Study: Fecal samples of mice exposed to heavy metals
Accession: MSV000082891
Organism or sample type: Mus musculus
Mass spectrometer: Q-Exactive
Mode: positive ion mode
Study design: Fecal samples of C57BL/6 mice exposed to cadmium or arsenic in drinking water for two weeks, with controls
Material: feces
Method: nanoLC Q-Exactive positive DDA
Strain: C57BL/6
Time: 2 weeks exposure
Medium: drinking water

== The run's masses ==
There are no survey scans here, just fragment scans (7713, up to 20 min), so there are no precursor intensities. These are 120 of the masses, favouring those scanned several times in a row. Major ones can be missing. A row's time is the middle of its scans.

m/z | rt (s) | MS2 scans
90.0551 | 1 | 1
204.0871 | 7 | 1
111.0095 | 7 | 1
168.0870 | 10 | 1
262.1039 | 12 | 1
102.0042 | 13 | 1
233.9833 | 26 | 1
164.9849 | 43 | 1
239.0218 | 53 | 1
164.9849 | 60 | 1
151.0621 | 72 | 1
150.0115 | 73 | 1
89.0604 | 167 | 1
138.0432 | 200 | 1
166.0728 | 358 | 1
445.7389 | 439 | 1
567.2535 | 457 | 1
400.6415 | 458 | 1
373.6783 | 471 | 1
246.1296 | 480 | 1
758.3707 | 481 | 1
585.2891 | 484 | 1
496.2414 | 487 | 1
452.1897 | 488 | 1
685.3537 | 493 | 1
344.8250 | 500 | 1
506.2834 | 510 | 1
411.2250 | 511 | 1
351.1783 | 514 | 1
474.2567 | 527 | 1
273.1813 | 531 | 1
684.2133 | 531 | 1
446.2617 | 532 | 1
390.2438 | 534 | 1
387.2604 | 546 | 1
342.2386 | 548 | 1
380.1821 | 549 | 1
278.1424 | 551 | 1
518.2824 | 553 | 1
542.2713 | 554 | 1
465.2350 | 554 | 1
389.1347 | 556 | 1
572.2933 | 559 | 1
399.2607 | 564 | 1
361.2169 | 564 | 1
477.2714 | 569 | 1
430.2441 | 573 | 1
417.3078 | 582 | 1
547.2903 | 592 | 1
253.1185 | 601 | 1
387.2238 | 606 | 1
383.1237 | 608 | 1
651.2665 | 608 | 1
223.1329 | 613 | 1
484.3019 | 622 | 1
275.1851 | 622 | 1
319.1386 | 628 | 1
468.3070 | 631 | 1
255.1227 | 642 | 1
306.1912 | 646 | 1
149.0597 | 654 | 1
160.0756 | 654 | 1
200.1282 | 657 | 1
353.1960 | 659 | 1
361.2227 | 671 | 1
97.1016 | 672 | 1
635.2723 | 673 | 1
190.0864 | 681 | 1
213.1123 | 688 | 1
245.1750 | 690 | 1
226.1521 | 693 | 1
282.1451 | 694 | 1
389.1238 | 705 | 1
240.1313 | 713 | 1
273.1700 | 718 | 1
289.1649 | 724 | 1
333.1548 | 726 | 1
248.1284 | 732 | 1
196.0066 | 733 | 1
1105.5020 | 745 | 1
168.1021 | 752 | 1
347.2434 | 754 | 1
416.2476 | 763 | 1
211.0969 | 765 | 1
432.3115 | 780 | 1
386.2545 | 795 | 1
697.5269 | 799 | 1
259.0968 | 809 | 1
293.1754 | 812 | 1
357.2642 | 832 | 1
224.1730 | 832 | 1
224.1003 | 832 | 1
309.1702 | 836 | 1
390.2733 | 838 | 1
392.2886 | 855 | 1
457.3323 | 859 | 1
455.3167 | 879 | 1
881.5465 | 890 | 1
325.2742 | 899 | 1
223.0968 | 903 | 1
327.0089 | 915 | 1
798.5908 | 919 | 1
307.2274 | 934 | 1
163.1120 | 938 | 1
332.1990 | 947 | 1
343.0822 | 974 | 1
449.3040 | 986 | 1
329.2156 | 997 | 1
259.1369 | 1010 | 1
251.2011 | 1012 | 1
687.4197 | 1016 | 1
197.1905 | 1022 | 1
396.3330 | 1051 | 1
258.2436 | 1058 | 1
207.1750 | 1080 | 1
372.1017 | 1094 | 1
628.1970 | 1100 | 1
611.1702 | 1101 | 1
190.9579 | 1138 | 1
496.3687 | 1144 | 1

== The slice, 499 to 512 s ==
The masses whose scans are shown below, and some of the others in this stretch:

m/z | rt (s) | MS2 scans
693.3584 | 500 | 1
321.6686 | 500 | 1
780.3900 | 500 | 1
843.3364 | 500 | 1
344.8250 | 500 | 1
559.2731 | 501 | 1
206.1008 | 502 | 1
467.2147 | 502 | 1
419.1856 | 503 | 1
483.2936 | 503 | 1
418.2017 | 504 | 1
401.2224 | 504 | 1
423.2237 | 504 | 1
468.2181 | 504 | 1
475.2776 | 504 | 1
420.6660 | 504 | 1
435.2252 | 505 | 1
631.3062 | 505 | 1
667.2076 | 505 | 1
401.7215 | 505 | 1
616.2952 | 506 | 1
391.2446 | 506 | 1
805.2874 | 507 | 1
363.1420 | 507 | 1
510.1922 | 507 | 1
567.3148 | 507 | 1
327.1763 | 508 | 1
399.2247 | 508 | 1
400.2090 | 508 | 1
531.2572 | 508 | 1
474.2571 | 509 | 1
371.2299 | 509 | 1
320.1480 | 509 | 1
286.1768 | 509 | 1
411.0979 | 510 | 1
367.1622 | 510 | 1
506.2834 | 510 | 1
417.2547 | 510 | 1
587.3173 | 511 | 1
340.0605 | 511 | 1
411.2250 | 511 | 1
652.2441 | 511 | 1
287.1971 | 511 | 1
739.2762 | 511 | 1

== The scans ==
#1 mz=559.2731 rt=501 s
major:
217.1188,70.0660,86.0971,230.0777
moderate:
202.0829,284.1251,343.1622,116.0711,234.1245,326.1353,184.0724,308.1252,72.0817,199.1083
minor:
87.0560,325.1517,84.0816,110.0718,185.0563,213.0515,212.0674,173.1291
Likely formula C23H38N6O10 ([M+H]+, ion C23H39N6O10+). Confidence 0.99. Likely class: Polypeptides.
Assigned peaks: m/z 326.1353 C14H20N3O6+ | m/z 308.1252 C14H18N3O5+ | m/z 284.1251 C12H18N3O5+ | m/z 234.1245 C12H16N3O2+ | m/z 230.0777 C8H12N3O5+ | m/z 217.1188 C9H17N2O4+ | m/z 202.0829 C7H12N3O4+ | m/z 199.1083 C9H15N2O3+ | m/z 185.0563 C7H9N2O4+ | m/z 116.0711 C5H10NO2+ | m/z 110.0718 C5H8N3+ | m/z 87.0560 C3H7N2O+ | m/z 86.0971 C5H12N+ | m/z 84.0816 C5H10N+ | m/z 72.0817 C4H10N+ | m/z 70.0660 C4H8N+

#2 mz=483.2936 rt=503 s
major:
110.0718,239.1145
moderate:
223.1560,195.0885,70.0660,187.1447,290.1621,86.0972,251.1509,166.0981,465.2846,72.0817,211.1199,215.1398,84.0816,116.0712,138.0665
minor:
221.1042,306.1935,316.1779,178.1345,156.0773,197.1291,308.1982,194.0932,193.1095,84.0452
Likely formula C22H38N6O6 ([M+H]+, ion C22H39N6O6+). Confidence 0.96. Likely class: Polypeptides.
Assigned peaks: m/z 465.2846 C22H37N6O5+ (loss of H2O) | m/z 316.1779 C15H26NO6+ (loss of C7H13N5) | m/z 239.1145 C10H15N4O3+ | m/z 221.1042 C10H13N4O2+ | m/z 215.1398 C10H19N2O3+ | m/z 211.1199 C9H15N4O2+ | m/z 195.0885 C8H11N4O2+ | m/z 187.1447 C9H19N2O2+ | m/z 178.1345 C10H16N3+ | m/z 166.0981 C8H12N3O+ | m/z 156.0773 C6H10N3O2+ | m/z 138.0665 C6H8N3O+ | m/z 116.0712 C5H10NO2+ | m/z 110.0718 C5H8N3+ | m/z 86.0972 C5H12N+ | m/z 84.0816 C5H10N+ | m/z 72.0817 C4H10N+ | m/z 70.0660 C4H8N+

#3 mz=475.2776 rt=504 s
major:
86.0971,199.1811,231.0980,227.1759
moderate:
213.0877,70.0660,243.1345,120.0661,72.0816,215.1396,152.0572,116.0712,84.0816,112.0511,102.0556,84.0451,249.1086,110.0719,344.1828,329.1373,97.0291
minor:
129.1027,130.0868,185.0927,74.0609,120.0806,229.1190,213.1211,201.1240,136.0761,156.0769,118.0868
Likely formula C21H38N4O8 ([M+H]+, ion C21H39N4O8+). Confidence 0.94.
Assigned peaks: m/z 344.1828 C15H26N3O6+ (loss of C6H13NO2) | m/z 329.1373 C14H21N2O7+ (loss of C7H18N2O) | m/z 249.1086 C9H17N2O6+ | m/z 243.1345 C11H19N2O4+ | m/z 231.0980 C9H15N2O5+ | m/z 229.1190 C10H17N2O4+ | m/z 227.1759 C12H23N2O2+ | m/z 215.1396 C10H19N2O3+ | m/z 213.1211 C5H17N4O5+ | m/z 213.0877 C9H13N2O4+ | m/z 199.1811 C11H23N2O+ | m/z 185.0927 C8H13N2O3+ | m/z 130.0868 C6H12NO2+ | m/z 129.1027 C6H13N2O+ | m/z 120.0806 C8H10N+ | m/z 120.0661 C4H10NO3+ | m/z 116.0712 C5H10NO2+ | m/z 112.0511 C4H6N3O+ | m/z 110.0719 C5H8N3+ | m/z 102.0556 C4H8NO2+ | m/z 97.0291 C5H5O2+ | m/z 86.0971 C5H12N+ | m/z 84.0816 C5H10N+ | m/z 84.0451 C4H6NO+ | m/z 74.0609 C3H8NO+ | m/z 72.0816 C4H10N+ | m/z 70.0660 C4H8N+
Chance of each structure for C21H38N4O8 [M+H]+: CCC(C)C(N)C(=O)NC(CC(C)C)C(=O)NC(C(=O)NC(CCC(=O)O)C(=O)O)C(C)O, p=14% | CCC(C)C(N)C(=O)NC(C(=O)NC(C(=O)NC(CCC(=O)O)C(=O)O)C(C)O)C(C)CC (in silico), p=8% | CCC(C)C(NC(=O)C(N)CC(C)C)C(=O)NC(C(=O)NC(CCC(=O)O)C(=O)O)C(C)O (in silico), p=3% | not listed, p=75%

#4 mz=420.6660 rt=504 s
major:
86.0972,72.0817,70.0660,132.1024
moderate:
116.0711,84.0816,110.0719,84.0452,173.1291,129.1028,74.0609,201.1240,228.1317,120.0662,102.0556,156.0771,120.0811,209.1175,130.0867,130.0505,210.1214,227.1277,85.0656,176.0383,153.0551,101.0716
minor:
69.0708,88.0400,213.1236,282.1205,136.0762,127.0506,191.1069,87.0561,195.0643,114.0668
Small ions: 156.0771 C6H10N3O2+, 130.0505 C5H8NO3+, 129.1028 C6H13N2O+, 120.0811 C8H10N+, 120.0662 C4H10NO3+, 116.0711 C5H10NO2+, 110.0719 C5H8N3+, 102.0556 C4H8NO2+, 101.0716 C4H9N2O+, 86.0972 C5H12N+, 85.0656 C5H9O+, 84.0816 C5H10N+, 84.0452 C4H6NO+, 74.0609 C3H8NO+, 72.0817 C4H10N+, 70.0660 C4H8N+. Often a marker: 110.0719 (histidine immonium), 86.0972 (leucine or isoleucine immonium), 84.0816 (lysine or pipecolate immonium); isomers are possible.

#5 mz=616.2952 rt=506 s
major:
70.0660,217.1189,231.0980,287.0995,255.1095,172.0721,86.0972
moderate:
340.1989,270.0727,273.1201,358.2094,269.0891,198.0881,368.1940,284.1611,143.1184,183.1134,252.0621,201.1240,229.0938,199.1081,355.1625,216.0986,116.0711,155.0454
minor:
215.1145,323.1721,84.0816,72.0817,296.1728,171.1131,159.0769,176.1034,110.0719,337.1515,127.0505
Likely formula C25H41N7O11 ([M+H]+, ion C25H42N7O11+). This scan alone may not settle the call. Confidence 0.76.
Assigned peaks: m/z 284.1611 C13H22N3O4+ | m/z 270.0727 C10H12N3O6+ | m/z 252.0621 C10H10N3O5+ | m/z 231.0980 C9H15N2O5+ | m/z 217.1189 C9H17N2O4+ | m/z 216.0986 C8H14N3O4+ | m/z 215.1145 C8H15N4O3+ | m/z 201.1240 C9H17N2O3+ | m/z 199.1081 C9H15N2O3+ | m/z 198.0881 C8H12N3O3+ | m/z 183.1134 C9H15N2O2+ | m/z 176.1034 C6H14N3O3+ | m/z 172.0721 C6H10N3O3+ | m/z 171.1131 C8H15N2O2+ | m/z 159.0769 C6H11N2O3+ | m/z 155.0454 C6H7N2O3+ | m/z 143.1184 C7H15N2O+ | m/z 116.0711 C5H10NO2+ | m/z 110.0719 C5H8N3+ | m/z 86.0972 C5H12N+ | m/z 84.0816 C5H10N+ | m/z 72.0817 C4H10N+ | m/z 70.0660 C4H8N+

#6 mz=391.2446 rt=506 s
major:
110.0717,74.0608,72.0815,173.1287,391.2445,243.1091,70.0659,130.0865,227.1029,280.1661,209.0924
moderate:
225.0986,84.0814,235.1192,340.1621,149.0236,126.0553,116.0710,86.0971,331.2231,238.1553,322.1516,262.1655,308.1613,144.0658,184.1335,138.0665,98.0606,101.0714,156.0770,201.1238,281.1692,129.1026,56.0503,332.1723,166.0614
Likely formula C18H34N2O7 ([M+H]+, ion C18H35N2O7+). Confidence 0.87. Likely class: Carboxylic acids and derivatives. This scan alone may not settle the call.
Assigned peaks: m/z 391.2445 precursor | m/z 332.1723 C15H26NO7+ (loss of C3H9N) | m/z 331.2231 C16H31N2O5+ (loss of C2H4O2) | m/z 262.1655 C12H24NO5+ (loss of C6H11NO2) | m/z 235.1192 C10H19O6+ (loss of C8H16N2O) | m/z 225.0986 C8H17O7+ (loss of C10H18N2) | m/z 209.0924 C10H13N2O3+ | m/z 201.1238 C9H17N2O3+ (loss of C9H18O4) | m/z 184.1335 C10H18NO2+ | m/z 173.1287 C8H17N2O2+ | m/z 149.0236 C8H5O3+ | m/z 144.0658 C6H10NO3+ | m/z 130.0865 C6H12NO2+ | m/z 129.1026 C6H13N2O+ | m/z 126.0553 C6H8NO2+ | m/z 116.0710 C5H10NO2+ | m/z 101.0714 C4H9N2O+ | m/z 98.0606 C5H8NO+ | m/z 86.0971 C5H12N+ | m/z 84.0814 C5H10N+ | m/z 74.0608 C3H8NO+ | m/z 72.0815 C4H10N+ | m/z 70.0659 C4H8N+ | m/z 56.0503 C3H6N+

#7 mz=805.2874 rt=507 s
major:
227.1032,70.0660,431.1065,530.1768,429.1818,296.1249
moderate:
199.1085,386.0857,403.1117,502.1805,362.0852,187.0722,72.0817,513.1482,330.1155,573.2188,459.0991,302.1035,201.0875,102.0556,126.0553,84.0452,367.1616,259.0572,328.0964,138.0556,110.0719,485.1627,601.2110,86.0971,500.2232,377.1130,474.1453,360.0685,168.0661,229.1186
Small ions: 138.0556 C7H8NO2+, 110.0719 C5H8N3+, 102.0556 C4H8NO2+, 86.0971 C5H12N+, 84.0452 C4H6NO+, 72.0817 C4H10N+, 70.0660 C4H8N+. Often a marker: 70.0660 (proline immonium); isomers are possible.

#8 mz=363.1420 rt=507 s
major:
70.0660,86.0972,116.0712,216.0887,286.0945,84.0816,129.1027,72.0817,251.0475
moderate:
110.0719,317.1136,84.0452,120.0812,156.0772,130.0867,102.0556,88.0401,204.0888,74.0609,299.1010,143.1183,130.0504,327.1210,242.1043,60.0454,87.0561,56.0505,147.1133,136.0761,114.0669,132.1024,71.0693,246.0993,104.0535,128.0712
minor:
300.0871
Small ions: 156.0772 C6H10N3O2+, 147.1133 C6H15N2O2+, 130.0504 C5H8NO3+, 129.1027 C6H13N2O+, 128.0712 C6H10NO2+, 120.0812 C8H10N+, 116.0712 C5H10NO2+, 114.0669 C4H8N3O+, 110.0719 C5H8N3+, 102.0556 C4H8NO2+, 88.0401 C3H6NO2+, 87.0561 C3H7N2O+, 86.0972 C5H12N+, 84.0816 C5H10N+, 84.0452 C4H6NO+, 74.0609 C3H8NO+, 72.0817 C4H10N+, 70.0660 C4H8N+, 60.0454 C2H6NO+, 56.0505 C3H6N+. Often a marker: 120.0812 (phenylalanine immonium), 110.0719 (histidine immonium), 86.0972 (leucine or isoleucine immonium); isomers are possible. Ranked ion formulas (unconfirmed): C15H19N6O5+ 0.21.

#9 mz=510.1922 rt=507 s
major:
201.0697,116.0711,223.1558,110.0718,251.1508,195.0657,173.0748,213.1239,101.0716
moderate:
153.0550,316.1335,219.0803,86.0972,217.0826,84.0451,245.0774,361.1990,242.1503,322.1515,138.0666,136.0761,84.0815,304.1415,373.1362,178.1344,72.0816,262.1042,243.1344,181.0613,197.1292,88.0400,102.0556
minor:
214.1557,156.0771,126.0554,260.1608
Ion formula probably C22H29N4O10+. The selected precursor is its M+1 isotope peak. Confidence 0.73.

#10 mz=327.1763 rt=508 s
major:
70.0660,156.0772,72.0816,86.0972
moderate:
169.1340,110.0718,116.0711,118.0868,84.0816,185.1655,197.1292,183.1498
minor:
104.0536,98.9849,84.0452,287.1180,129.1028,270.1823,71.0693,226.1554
Small ions: 156.0772 C6H10N3O2+, 118.0868 C5H12NO2+, 116.0711 C5H10NO2+, 110.0718 C5H8N3+, 86.0972 C5H12N+, 84.0816 C5H10N+, 72.0816 C4H10N+, 70.0660 C4H8N+. Often a marker: 110.0718 (histidine immonium), 86.0972 (leucine or isoleucine immonium), 70.0660 (proline immonium); isomers are possible.

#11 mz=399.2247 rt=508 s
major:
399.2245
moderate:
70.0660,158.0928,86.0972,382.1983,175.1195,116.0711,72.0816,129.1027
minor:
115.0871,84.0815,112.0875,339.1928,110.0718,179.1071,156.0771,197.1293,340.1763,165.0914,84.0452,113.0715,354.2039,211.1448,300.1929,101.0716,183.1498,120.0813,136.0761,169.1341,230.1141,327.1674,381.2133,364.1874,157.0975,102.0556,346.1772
Likely formula C18H30N4O6 ([M+H]+, ion C18H31N4O6+). Confidence 0.76.
Assigned peaks: m/z 399.2245 precursor | m/z 382.1983 C18H28N3O6+ (loss of NH3) | m/z 381.2133 C18H29N4O5+ (loss of H2O) | m/z 364.1874 C18H26N3O5+ (loss of H2O + NH3) | m/z 354.2039 C17H28N3O5+ (loss of CH3NO) | m/z 346.1772 C18H24N3O4+ (loss of 2 H2O + NH3) | m/z 340.1763 C17H26NO6+ (loss of CH5N3) | m/z 339.1928 C17H27N2O5+ (loss of CH4N2O) | m/z 327.1674 C14H23N4O5+ (loss of C4H8O) | m/z 300.1929 C14H26N3O4+ (loss of C4H5NO2) | m/z 230.1141 C9H16N3O4+ (loss of C9H15NO2) | m/z 211.1448 C11H19N2O2+ (loss of C7H12N2O4) | m/z 197.1293 C10H17N2O2+ | m/z 183.1498 C10H19N2O+ | m/z 179.1071 C11H15O2+ | m/z 175.1195 C6H15N4O2+ | m/z 169.1341 C9H17N2O+ | m/z 165.0914 C10H13O2+ | m/z 158.0928 C6H12N3O2+ | m/z 157.0975 C7H13N2O2+ | m/z 156.0771 C6H10N3O2+ | m/z 136.0761 C8H10NO+ | m/z 129.1027 C6H13N2O+ | m/z 120.0813 C8H10N+ | m/z 116.0711 C5H10NO2+ | m/z 115.0871 C5H11N2O+ | m/z 113.0715 C5H9N2O+ | m/z 112.0875 C5H10N3+ | m/z 110.0718 C5H8N3+ | m/z 102.0556 C4H8NO2+ | m/z 101.0716 C4H9N2O+ | m/z 86.0972 C5H12N+ | m/z 84.0815 C5H10N+ | m/z 84.0452 C4H6NO+ | m/z 72.0816 C4H10N+ | m/z 70.0660 C4H8N+

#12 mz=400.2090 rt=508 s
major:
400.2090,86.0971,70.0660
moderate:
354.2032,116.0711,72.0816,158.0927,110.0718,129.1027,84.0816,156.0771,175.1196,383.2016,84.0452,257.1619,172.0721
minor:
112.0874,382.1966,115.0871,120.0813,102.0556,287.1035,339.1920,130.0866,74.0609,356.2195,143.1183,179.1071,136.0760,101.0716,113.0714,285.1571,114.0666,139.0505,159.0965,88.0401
Ion formula probably C18H30N3O7+. Another ion of the same compound would help confirm this. Confidence 0.74.
Assigned peaks: m/z 400.2090 precursor | m/z 356.2195 C17H30N3O5+ (loss of CO2) | m/z 354.2032 C17H28N3O5+ (loss of CH2O2) | m/z 339.1920 C17H27N2O5+ (loss of CH3NO2) | m/z 287.1035 C15H15N2O4+ | m/z 179.1071 C11H15O2+ | m/z 172.0721 C6H10N3O3+ | m/z 158.0927 C6H12N3O2+ | m/z 156.0771 C6H10N3O2+ | m/z 143.1183 C7H15N2O+ | m/z 139.0505 C6H7N2O2+ | m/z 136.0760 C8H10NO+ | m/z 130.0866 C6H12NO2+ | m/z 129.1027 C6H13N2O+ | m/z 120.0813 C8H10N+ | m/z 116.0711 C5H10NO2+ | m/z 115.0871 C5H11N2O+ | m/z 114.0666 C4H8N3O+ | m/z 113.0714 C5H9N2O+ | m/z 112.0874 C5H10N3+ | m/z 110.0718 C5H8N3+ | m/z 102.0556 C4H8NO2+ | m/z 101.0716 C4H9N2O+ | m/z 88.0401 C3H6NO2+ | m/z 86.0971 C5H12N+ | m/z 84.0816 C5H10N+ | m/z 84.0452 C4H6NO+ | m/z 74.0609 C3H8NO+ | m/z 72.0816 C4H10N+ | m/z 70.0660 C4H8N+

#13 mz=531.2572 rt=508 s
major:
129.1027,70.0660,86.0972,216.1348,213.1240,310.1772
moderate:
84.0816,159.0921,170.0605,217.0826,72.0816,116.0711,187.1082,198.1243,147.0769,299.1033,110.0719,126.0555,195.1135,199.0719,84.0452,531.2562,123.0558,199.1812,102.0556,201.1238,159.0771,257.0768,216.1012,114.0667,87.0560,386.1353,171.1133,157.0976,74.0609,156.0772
Ion formula probably C25H35N6O7+. Confidence 0.51.
Assigned peaks: m/z 531.2562 precursor | m/z 310.1772 C15H24N3O4+ | m/z 299.1033 C16H15N2O4+ | m/z 217.0826 C8H13N2O5+ | m/z 216.1348 C9H18N3O3+ | m/z 213.1240 C10H17N2O3+ | m/z 201.1238 C9H17N2O3+ | m/z 199.1812 C11H23N2O+ | m/z 199.0719 C8H11N2O4+ | m/z 198.1243 C9H16N3O2+ | m/z 195.1135 C10H15N2O2+ | m/z 187.1082 C8H15N2O3+ | m/z 171.1133 C8H15N2O2+ | m/z 170.0605 C11H8NO+ | m/z 159.0921 C10H11N2+ | m/z 159.0771 C6H11N2O3+ | m/z 157.0976 C7H13N2O2+ | m/z 156.0772 C6H10N3O2+ | m/z 147.0769 C5H11N2O3+ | m/z 129.1027 C6H13N2O+ | m/z 126.0555 C6H8NO2+ | m/z 123.0558 C6H7N2O+ | m/z 116.0711 C5H10NO2+ | m/z 114.0667 C4H8N3O+ | m/z 110.0719 C5H8N3+ | m/z 102.0556 C4H8NO2+ | m/z 87.0560 C3H7N2O+ | m/z 86.0972 C5H12N+ | m/z 84.0816 C5H10N+ | m/z 84.0452 C4H6NO+ | m/z 74.0609 C3H8NO+ | m/z 72.0816 C4H10N+ | m/z 70.0660 C4H8N+
Chance of each structure for C25H34N6O7 [M+H]+: NCCCCC1NC(=O)C(CO)NC(=O)C(CCC(=O)O)NC(=O)C(Cc2c[nH]c3ccccc23)NC1=O (in silico), p=13% | not listed, p=87%

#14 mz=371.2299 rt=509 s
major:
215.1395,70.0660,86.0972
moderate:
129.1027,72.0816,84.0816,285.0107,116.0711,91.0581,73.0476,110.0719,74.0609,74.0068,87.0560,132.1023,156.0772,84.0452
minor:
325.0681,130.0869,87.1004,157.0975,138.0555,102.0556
Likely formula C17H30N4O5 ([M+H]+, ion C17H31N4O5+). This scan alone may not settle the call. Confidence 0.89.
Assigned peaks: m/z 215.1395 C10H19N2O3+ (loss of C7H12N2O2) | m/z 156.0772 C6H10N3O2+ | m/z 132.1023 C6H14NO2+ | m/z 129.1027 C6H13N2O+ | m/z 116.0711 C5H10NO2+ | m/z 110.0719 C5H8N3+ | m/z 87.0560 C3H7N2O+ | m/z 86.0972 C5H12N+ | m/z 84.0816 C5H10N+ | m/z 84.0452 C4H6NO+ | m/z 74.0609 C3H8NO+ | m/z 72.0816 C4H10N+ | m/z 70.0660 C4H8N+

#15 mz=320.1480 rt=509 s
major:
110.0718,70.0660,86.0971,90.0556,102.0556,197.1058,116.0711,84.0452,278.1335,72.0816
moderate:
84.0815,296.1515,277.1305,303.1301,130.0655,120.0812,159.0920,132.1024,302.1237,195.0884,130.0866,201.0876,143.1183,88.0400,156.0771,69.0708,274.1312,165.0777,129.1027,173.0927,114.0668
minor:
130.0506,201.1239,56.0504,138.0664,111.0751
Small ions: 173.0927 C7H13N2O3+, 159.0920 C10H11N2+, 156.0771 C6H10N3O2+, 130.0655 C9H8N+, 120.0812 C8H10N+, 116.0711 C5H10NO2+, 114.0668 C4H8N3O+, 110.0718 C5H8N3+, 102.0556 C4H8NO2+, 90.0556 C3H8NO2+, 88.0400 C3H6NO2+, 86.0971 C5H12N+, 84.0815 C5H10N+, 84.0452 C4H6NO+, 72.0816 C4H10N+, 70.0660 C4H8N+, 69.0708 C5H9+. Often a marker: 110.0718 (histidine immonium), 86.0971 (leucine or isoleucine immonium), 84.0815 (lysine or pipecolate immonium); isomers are possible.

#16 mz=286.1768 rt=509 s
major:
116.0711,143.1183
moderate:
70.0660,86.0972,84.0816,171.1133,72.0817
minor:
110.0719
Tentatively Ala-Val-Pro, CC(N)C(=O)NC(C(=O)N1CCCC1C(=O)O)C(C)C or a related isomer (C13H23N3O4, [M+H]+). Confidence 0.51. Likely class: Carboxylic acids and derivatives.
Assigned peaks: m/z 171.1133 C8H15N2O2+ (loss of C5H9NO2) | m/z 143.1183 C7H15N2O+ (loss of C6H9NO3) | m/z 116.0711 C5H10NO2+ (loss of C8H14N2O2) | m/z 86.0972 C5H12N+ | m/z 84.0816 C5H10N+ | m/z 72.0817 C4H10N+ | m/z 70.0660 C4H8N+

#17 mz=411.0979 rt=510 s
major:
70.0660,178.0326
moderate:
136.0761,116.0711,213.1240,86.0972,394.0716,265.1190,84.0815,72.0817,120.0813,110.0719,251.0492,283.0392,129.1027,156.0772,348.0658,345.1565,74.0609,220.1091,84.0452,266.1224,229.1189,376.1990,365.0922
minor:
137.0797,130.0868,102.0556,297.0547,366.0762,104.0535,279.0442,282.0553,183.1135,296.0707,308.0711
Formula C16H18N4O7S ([M+H]+), rings plus double bonds: 10. No structure assigned.
Assigned peaks: m/z 394.0716 C16H16N3O7S+ (loss of NH3) | m/z 366.0762 C15H16N3O6S+ (loss of CH3NO) | m/z 365.0922 C15H17N4O5S+ (loss of CH2O2) | m/z 348.0658 C15H14N3O5S+ (loss of CH5NO2) | m/z 297.0547 C12H13N2O5S+ (loss of C4H6N2O2) | m/z 283.0392 C11H11N2O5S+ (loss of C5H8N2O2) | m/z 265.1190 C13H17N2O4+ (loss of C3H2N2O3S) | m/z 251.0492 C11H11N2O3S+ (loss of C5H8N2O4) | m/z 220.1091 C11H14N3O2+ (loss of C5H5NO5S) | m/z 178.0326 C9H8NOS+ | m/z 156.0772 C6H10N3O2+ | m/z 136.0761 C8H10NO+ | m/z 130.0868 C6H12NO2+ | m/z 129.1027 C6H13N2O+ | m/z 120.0813 C8H10N+ | m/z 116.0711 C5H10NO2+ | m/z 110.0719 C5H8N3+ | m/z 102.0556 C4H8NO2+ | m/z 86.0972 C5H12N+ | m/z 84.0815 C5H10N+ | m/z 84.0452 C4H6NO+ | m/z 74.0609 C3H8NO+ | m/z 72.0817 C4H10N+ | m/z 70.0660 C4H8N+

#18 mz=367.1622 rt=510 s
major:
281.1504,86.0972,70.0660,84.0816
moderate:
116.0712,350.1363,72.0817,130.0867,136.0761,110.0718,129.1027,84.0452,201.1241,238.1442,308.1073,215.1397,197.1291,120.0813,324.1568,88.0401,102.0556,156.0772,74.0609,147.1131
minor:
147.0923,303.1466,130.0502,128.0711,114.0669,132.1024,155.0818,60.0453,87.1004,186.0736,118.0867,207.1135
Ion formula probably C16H23N4O6+. Confidence 0.81.
Assigned peaks: m/z 350.1363 C16H20N3O6+ (loss of NH3) | m/z 324.1568 C15H22N3O5+ (loss of HNCO) | m/z 303.1466 C15H19N4O3+ (loss of CH2O2 + H2O) | m/z 281.1504 C14H21N2O4+ (loss of C2H2N2O2) | m/z 238.1442 C13H20NO3+ (loss of C3H3N3O3) | m/z 215.1397 C10H19N2O3+ (loss of C6H4N2O3) | m/z 201.1241 C9H17N2O3+ (loss of C7H6N2O3) | m/z 197.1291 C10H17N2O2+ (loss of C6H6N2O4) | m/z 156.0772 C6H10N3O2+ | m/z 147.1131 C6H15N2O2+ | m/z 147.0923 C9H11N2+ | m/z 136.0761 C8H10NO+ | m/z 130.0867 C6H12NO2+ | m/z 130.0502 C5H8NO3+ | m/z 129.1027 C6H13N2O+ | m/z 128.0711 C6H10NO2+ | m/z 120.0813 C8H10N+ | m/z 116.0712 C5H10NO2+ | m/z 110.0718 C5H8N3+ | m/z 102.0556 C4H8NO2+ | m/z 88.0401 C3H6NO2+ | m/z 86.0972 C5H12N+ | m/z 84.0816 C5H10N+ | m/z 84.0452 C4H6NO+ | m/z 74.0609 C3H8NO+ | m/z 72.0817 C4H10N+ | m/z 70.0660 C4H8N+

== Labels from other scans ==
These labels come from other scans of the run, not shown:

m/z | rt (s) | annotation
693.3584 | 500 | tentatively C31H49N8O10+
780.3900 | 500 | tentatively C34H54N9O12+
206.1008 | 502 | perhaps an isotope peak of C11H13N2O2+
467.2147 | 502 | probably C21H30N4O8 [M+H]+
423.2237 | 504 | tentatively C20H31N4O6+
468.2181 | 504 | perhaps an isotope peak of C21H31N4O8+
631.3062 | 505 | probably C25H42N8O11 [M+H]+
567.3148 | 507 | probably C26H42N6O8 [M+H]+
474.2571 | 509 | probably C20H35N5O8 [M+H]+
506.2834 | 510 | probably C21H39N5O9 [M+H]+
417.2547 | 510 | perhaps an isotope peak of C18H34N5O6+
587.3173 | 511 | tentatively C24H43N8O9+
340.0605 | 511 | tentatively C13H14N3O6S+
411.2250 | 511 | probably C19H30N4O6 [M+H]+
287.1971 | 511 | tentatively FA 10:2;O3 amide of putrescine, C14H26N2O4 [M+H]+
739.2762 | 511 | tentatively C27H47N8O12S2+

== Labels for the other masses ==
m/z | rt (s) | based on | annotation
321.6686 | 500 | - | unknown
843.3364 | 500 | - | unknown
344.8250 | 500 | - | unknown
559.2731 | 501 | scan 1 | probably C23H38N6O10 [M+H]+
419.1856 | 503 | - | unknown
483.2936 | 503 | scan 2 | probably C22H38N6O6 [M+H]+
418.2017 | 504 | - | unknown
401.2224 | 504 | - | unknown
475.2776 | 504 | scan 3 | probably C21H38N4O8 [M+H]+
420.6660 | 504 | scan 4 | unknown
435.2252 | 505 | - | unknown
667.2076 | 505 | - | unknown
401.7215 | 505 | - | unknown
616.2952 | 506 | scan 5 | probably C25H41N7O11 [M+H]+
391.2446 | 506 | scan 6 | probably C18H34N2O7 [M+H]+
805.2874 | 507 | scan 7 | unknown
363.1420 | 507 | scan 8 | unknown
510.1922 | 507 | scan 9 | perhaps an isotope peak of C22H29N4O10+
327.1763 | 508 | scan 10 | unknown
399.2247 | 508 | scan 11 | probably C18H30N4O6 [M+H]+
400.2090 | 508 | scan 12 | tentatively C18H30N3O7+
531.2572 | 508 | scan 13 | tentatively C25H35N6O7+
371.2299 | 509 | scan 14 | probably C17H30N4O5 [M+H]+
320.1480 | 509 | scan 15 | unknown
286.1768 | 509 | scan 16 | tentatively Ala-Val-Pro or an isomer, C13H23N3O4 [M+H]+
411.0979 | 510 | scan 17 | probably C16H18N4O7S [M+H]+
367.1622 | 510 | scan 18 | tentatively C16H23N4O6+
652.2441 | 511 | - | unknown